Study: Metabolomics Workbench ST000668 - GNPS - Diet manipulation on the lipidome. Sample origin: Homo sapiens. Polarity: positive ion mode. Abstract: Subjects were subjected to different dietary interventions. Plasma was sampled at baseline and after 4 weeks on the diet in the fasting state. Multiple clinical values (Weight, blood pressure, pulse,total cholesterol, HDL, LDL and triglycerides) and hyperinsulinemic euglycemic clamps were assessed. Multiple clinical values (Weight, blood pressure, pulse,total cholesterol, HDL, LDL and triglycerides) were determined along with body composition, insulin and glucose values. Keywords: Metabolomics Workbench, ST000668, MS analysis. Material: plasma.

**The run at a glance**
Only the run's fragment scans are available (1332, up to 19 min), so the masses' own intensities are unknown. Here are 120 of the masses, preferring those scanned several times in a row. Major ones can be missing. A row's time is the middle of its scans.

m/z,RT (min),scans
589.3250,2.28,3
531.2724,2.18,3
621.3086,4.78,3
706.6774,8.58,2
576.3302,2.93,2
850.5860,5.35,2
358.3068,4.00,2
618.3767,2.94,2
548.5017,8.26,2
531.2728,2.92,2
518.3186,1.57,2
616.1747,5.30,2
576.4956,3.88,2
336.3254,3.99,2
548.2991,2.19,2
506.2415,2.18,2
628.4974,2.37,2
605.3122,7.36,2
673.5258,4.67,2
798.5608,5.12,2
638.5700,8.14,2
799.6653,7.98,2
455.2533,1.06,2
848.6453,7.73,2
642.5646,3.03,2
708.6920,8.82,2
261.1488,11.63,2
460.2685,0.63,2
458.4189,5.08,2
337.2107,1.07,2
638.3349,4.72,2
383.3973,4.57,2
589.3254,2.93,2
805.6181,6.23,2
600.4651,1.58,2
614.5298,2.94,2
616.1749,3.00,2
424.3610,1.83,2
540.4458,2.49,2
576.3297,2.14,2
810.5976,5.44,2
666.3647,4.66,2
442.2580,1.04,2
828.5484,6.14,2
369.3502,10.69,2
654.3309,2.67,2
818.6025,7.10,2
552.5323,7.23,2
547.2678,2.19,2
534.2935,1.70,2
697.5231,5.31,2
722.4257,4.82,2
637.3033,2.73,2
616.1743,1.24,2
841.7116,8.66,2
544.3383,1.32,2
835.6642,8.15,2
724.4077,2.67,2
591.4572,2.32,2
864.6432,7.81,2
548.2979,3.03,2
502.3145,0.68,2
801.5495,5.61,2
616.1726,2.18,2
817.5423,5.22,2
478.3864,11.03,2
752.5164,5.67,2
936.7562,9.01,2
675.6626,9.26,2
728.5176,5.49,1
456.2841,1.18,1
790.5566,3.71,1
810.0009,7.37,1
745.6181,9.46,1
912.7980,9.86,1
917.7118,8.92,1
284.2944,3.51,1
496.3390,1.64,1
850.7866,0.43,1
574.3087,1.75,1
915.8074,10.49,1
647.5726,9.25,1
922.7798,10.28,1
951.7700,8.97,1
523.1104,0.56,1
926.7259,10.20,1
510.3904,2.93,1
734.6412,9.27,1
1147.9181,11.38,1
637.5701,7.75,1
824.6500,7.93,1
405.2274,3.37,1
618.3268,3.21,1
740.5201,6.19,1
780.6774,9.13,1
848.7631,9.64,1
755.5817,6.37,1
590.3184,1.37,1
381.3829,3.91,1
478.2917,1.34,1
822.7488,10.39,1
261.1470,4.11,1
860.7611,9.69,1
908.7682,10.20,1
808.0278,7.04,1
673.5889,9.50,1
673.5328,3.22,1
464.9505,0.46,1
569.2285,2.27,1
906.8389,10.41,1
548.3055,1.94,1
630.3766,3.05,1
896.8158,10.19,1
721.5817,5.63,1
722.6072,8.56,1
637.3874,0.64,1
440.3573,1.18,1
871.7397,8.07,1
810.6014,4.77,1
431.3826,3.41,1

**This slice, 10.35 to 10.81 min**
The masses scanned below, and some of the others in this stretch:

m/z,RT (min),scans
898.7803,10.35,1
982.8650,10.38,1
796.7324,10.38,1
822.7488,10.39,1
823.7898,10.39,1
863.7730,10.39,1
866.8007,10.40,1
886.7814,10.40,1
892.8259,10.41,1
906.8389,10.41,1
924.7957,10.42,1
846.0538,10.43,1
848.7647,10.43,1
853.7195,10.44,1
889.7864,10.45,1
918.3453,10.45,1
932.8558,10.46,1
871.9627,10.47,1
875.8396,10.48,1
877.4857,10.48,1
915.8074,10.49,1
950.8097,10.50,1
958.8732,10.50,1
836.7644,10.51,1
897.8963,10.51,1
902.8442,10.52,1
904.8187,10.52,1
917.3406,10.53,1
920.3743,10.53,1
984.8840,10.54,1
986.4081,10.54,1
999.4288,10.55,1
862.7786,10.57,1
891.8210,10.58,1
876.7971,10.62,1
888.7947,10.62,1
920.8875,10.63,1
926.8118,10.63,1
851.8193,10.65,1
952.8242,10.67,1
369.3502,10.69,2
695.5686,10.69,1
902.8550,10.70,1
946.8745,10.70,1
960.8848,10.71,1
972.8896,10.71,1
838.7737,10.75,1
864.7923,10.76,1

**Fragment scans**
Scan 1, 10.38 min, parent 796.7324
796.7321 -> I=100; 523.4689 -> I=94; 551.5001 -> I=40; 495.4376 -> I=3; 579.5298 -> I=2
C49H98NO6+; most likely C49H94O6 as [M+NH4]+. No structure assigned.

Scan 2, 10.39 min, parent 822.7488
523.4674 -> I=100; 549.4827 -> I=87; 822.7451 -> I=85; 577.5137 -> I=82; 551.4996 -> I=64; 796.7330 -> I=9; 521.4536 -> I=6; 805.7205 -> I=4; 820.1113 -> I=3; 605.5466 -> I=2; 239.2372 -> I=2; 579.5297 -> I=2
Fragment formulas: 796.7330 C49H98NO6+, 551.4996 C35H67O4+, 521.4536 C33H61O4+. Level 3: TG 48:1 | C51H96O6 | [M+NH4]+. Sum composition; the individual chains are not resolved.

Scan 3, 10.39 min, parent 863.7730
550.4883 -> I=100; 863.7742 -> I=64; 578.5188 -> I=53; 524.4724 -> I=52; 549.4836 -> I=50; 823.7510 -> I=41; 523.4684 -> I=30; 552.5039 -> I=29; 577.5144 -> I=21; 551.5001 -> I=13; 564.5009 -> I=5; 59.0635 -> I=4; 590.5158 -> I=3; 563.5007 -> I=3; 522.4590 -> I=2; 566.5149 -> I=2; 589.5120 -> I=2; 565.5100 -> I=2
Best ion formula, uncertain: C53H103N2O6+. This ion alone may not settle the call.

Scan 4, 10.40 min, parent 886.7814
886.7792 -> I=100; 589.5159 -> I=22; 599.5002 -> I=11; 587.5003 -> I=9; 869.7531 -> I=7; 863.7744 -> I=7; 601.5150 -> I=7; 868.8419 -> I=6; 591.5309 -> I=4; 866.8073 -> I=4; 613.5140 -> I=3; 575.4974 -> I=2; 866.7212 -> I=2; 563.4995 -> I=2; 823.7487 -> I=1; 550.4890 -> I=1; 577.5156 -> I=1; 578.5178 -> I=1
Fragment formulas: 869.7531 C56H101O6+, 601.5150 C39H69O4+, 599.5002 C39H67O4+, 591.5309 C38H71O4+, 589.5159 C38H69O4+, 587.5003 C38H67O4+. Lipid: TG 53:4 (C56H100O6, [M+NH4]+).

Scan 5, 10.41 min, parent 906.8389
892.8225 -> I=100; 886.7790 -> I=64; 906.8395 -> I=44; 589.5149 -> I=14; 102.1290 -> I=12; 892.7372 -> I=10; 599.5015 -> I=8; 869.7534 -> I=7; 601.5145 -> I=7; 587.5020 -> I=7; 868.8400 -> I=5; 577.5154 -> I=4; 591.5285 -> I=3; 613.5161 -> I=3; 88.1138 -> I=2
Best ion formula, uncertain: C57H112NO6+. A better scan would help confirm this. Some main peaks are unassigned, so the spectrum may be mixed.

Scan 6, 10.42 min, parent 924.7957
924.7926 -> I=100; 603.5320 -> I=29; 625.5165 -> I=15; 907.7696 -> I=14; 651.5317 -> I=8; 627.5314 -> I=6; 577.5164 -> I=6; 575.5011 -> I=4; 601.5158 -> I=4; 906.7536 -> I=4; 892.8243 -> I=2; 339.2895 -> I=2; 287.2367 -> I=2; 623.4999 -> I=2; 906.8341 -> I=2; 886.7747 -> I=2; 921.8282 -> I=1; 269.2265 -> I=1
Fragments: 907.7696 C59H103O6+, 651.5317 C43H71O4+, 625.5165 C41H69O4+, 603.5320 C39H71O4+. [M+NH4]+ of TG 56:6, C59H102O6 (rule-based lipid annotation).

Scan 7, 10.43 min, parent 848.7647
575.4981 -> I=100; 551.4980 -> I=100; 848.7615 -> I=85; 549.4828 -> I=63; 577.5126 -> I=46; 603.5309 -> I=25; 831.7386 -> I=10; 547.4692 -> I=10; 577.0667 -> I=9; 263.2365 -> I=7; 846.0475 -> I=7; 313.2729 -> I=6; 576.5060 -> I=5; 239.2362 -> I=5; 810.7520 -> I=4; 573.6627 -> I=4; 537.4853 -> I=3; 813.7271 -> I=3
Lipid: TG 50:2 (C53H98O6, [M+NH4]+).

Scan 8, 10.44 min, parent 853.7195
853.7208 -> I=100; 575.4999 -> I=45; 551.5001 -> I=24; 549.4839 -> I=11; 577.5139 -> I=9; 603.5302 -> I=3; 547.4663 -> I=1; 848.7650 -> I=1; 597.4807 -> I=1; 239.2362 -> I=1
Appears at about the same time as scan 7, and the two masses fit one molecule, C53H98O6, as [M+NH4]+ there and [M+Na]+ here. So this ion is probably C53H98NaO6+.

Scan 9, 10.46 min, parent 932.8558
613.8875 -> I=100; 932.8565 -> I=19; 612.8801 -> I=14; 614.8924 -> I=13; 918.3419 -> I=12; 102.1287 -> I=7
The ion is C59H114NO6+. A better scan would help confirm this. Some main peaks are unassigned, so the spectrum may be mixed.

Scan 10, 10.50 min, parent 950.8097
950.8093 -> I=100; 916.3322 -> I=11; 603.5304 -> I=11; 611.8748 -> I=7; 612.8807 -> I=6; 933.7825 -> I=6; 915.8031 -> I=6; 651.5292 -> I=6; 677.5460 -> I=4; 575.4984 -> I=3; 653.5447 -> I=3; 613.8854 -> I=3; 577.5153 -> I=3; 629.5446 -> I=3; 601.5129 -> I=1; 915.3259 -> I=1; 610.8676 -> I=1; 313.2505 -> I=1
Mass differences fit NH3 to 933.7825. Best ion formula, uncertain: C61H108NO6+.

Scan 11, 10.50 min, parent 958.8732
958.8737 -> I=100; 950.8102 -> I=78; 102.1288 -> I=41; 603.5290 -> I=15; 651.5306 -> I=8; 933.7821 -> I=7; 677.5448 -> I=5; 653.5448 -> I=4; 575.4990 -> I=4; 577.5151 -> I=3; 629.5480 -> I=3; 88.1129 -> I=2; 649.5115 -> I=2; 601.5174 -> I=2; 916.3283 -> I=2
The ion is C61H116NO6+. A better scan would help confirm this.

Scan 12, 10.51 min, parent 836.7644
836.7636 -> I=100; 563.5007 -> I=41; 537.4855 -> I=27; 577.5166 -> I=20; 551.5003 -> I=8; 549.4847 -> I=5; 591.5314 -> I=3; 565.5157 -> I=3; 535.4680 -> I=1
Fragment formulas: 563.5007 C36H67O4+, 537.4855 C34H65O4+. triacylglycerol; TG 49:1; C52H98O6; [M+NH4]+.

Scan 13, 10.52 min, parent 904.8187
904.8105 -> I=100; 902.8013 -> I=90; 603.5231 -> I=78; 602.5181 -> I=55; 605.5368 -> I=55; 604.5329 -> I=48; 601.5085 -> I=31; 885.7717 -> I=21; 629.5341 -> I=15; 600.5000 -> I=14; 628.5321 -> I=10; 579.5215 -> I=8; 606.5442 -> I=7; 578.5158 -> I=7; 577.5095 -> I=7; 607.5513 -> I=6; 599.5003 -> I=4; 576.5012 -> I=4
Best ion formula, uncertain: C57H108NO6+. The selected precursor is its M+2 isotope peak.

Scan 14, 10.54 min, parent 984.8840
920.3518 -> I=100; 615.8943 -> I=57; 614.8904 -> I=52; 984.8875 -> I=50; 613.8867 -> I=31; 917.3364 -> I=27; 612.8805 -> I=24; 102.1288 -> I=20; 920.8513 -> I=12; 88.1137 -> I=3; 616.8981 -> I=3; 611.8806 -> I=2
Best ion formula, uncertain: C63H118NO6+. A better scan would help confirm this. Some main peaks are unassigned, so the spectrum may be mixed.

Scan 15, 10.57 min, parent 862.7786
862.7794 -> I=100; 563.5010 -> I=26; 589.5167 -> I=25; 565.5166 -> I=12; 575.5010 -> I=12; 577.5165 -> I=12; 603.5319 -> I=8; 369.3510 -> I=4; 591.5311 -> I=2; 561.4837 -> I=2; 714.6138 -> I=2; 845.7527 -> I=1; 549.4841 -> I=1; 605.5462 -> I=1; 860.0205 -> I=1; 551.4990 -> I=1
Peaks explained: 589.5167 C38H69O4+, 575.5010 C37H67O4+, 565.5166 C36H69O4+, 563.5010 C36H67O4+. Level 3: TG 51:2 | C54H100O6 | [M+NH4]+.

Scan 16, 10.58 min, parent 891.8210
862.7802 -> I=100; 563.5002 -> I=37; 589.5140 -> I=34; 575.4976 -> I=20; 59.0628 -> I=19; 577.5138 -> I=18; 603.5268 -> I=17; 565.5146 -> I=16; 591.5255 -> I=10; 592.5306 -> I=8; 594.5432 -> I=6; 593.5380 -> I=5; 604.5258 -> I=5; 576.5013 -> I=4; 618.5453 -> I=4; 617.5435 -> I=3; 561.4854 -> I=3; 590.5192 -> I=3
Best ion formula, uncertain: C56H108NO6+. The selected precursor is its M+1 isotope peak.

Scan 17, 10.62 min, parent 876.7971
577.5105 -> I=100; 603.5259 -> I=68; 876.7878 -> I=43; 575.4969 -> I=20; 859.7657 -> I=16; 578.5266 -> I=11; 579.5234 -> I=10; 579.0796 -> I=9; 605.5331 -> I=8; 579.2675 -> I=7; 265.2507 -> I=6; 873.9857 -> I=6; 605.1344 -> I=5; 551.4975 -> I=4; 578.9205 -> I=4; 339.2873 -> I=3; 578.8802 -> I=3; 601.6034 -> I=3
Best ion formula, uncertain: C55H106NO6+. This ion alone may not settle the call.

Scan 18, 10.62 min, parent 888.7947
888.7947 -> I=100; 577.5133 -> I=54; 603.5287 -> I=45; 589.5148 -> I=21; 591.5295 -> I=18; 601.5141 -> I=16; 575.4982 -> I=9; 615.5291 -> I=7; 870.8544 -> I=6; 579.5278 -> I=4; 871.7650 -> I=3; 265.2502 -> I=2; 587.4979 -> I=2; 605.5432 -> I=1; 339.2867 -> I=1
Assigned ions: 601.5141 C39H69O4+, 589.5148 C38H69O4+. Lipid: TG 53:3 (C56H102O6, [M+NH4]+).

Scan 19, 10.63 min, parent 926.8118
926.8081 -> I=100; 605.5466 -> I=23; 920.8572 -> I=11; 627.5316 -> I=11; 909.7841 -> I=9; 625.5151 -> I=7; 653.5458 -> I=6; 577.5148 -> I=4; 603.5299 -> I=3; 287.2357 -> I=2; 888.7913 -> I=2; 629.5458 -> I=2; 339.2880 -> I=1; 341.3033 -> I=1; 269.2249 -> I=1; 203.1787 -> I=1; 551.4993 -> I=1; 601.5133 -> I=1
Fragments: 909.7841 C59H105O6+, 627.5316 C41H71O4+, 605.5466 C39H73O4+. Lipid: TG 56:5 (C59H104O6, [M+NH4]+).

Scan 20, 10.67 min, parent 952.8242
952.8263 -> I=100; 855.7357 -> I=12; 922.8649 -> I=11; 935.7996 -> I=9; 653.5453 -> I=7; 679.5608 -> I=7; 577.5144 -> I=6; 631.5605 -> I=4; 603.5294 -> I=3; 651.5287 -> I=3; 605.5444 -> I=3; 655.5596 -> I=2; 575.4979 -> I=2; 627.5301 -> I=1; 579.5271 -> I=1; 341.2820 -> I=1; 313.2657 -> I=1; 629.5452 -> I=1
Fragment formulas: 935.7996 C61H107O6+, 679.5608 C45H75O4+, 653.5453 C43H73O4+, 627.5301 C41H71O4+, 577.5144 C37H69O4+, 341.2820 C24H37O+. [M+NH4]+ of TG 58:6, C61H106O6 (rule-based lipid annotation).

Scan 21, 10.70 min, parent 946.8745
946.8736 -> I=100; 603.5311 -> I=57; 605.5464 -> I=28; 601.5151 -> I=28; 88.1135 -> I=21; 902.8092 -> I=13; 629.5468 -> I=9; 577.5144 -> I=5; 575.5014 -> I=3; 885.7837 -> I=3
C60H116NO6+; most likely C60H112O6 as [M+NH4]+. No structure assigned.

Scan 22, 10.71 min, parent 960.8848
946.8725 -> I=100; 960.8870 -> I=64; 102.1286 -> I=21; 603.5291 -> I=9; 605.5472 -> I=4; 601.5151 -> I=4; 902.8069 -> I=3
Best ion formula, uncertain: C61H118NO6+.

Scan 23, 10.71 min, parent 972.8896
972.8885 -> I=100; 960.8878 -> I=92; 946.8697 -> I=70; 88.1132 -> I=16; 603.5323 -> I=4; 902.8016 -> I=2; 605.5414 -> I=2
Best ion formula, uncertain: C62H118NO6+.

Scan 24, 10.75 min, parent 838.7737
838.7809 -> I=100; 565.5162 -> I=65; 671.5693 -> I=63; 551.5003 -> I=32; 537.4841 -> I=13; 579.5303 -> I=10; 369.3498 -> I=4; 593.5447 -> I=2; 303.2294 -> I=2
Assigned product ions: 565.5162 C36H69O4+, 551.5003 C35H67O4+, 537.4841 C34H65O4+. Best ion formula, uncertain: C52H104NO6+.

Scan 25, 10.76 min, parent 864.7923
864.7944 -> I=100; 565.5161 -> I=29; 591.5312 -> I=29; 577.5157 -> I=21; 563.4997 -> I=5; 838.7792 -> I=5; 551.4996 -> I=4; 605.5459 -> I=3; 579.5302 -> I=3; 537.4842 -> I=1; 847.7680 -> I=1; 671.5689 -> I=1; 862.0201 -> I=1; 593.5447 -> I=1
Fragments: 591.5312 C38H71O4+, 577.5157 C37H69O4+, 565.5161 C36H69O4+, 563.4997 C36H67O4+. Level 3: TG 51:1 | C54H102O6 | [M+NH4]+. Sum composition; the individual chains are not resolved.

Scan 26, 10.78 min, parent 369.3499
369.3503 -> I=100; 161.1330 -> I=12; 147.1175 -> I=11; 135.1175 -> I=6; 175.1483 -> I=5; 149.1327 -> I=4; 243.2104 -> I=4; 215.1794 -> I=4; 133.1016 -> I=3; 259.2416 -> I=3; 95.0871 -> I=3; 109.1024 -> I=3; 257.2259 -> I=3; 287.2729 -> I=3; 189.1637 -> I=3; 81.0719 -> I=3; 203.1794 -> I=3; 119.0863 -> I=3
Peaks explained: 161.1330 C12H17+, 147.1175 C11H15+, 135.1175 C10H15+. The ion is C27H45+.

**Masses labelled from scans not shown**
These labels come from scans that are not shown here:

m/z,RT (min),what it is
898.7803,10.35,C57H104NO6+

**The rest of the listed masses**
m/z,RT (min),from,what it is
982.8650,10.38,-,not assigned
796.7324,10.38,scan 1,probably C49H94O6 [M+NH4]+
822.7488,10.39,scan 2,"TG 48:1, C51H96O6 [M+NH4]+"
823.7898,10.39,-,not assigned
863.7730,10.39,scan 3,tentatively C53H103N2O6+
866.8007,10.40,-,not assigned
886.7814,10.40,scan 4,"TG 53:4, C56H100O6 [M+NH4]+"
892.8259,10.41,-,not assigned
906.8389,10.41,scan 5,tentatively C57H112NO6+ (the spectrum may be mixed)
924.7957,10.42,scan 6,"TG 56:6, C59H102O6 [M+NH4]+"
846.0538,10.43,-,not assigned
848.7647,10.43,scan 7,"TG 50:2, C53H98O6 [M+NH4]+"
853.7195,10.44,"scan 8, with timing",probably [M+Na]+ of the molecule that gives 848.7647 (TG 50:2)
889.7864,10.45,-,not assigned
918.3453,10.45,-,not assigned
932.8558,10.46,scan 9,probably C59H114NO6+ (the spectrum may be mixed)
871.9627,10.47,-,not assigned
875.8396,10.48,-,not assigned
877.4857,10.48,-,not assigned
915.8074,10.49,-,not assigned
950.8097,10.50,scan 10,tentatively C61H108NO6+
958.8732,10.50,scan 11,probably C61H116NO6+
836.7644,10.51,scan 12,"TG 49:1, C52H98O6 [M+NH4]+"
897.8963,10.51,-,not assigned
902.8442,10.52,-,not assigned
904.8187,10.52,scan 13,perhaps an isotope peak of C57H108NO6+
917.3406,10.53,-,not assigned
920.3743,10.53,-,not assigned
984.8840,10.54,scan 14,tentatively C63H118NO6+ (the spectrum may be mixed)
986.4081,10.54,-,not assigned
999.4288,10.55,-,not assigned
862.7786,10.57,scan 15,"TG 51:2, C54H100O6 [M+NH4]+"
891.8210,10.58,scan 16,perhaps an isotope peak of C56H108NO6+
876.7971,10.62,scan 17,tentatively C55H106NO6+
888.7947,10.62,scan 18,"TG 53:3, C56H102O6 [M+NH4]+"
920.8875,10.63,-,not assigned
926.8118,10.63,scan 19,"TG 56:5, C59H104O6 [M+NH4]+"
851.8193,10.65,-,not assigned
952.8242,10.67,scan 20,"TG 58:6, C61H106O6 [M+NH4]+"
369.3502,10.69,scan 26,C27H45+
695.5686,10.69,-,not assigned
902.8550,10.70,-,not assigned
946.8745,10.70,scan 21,probably C60H112O6 [M+NH4]+
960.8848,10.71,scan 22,tentatively C61H118NO6+
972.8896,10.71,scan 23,tentatively C62H118NO6+
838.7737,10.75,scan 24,tentatively C52H104NO6+
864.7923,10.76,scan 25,"TG 51:1, C54H102O6 [M+NH4]+"

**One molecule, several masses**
- At 10.43 min, 2 masses probably come from one molecule, TG 50:2 (C53H98O6): 848.7647 [M+NH4]+ and 853.7195 [M+Na]+.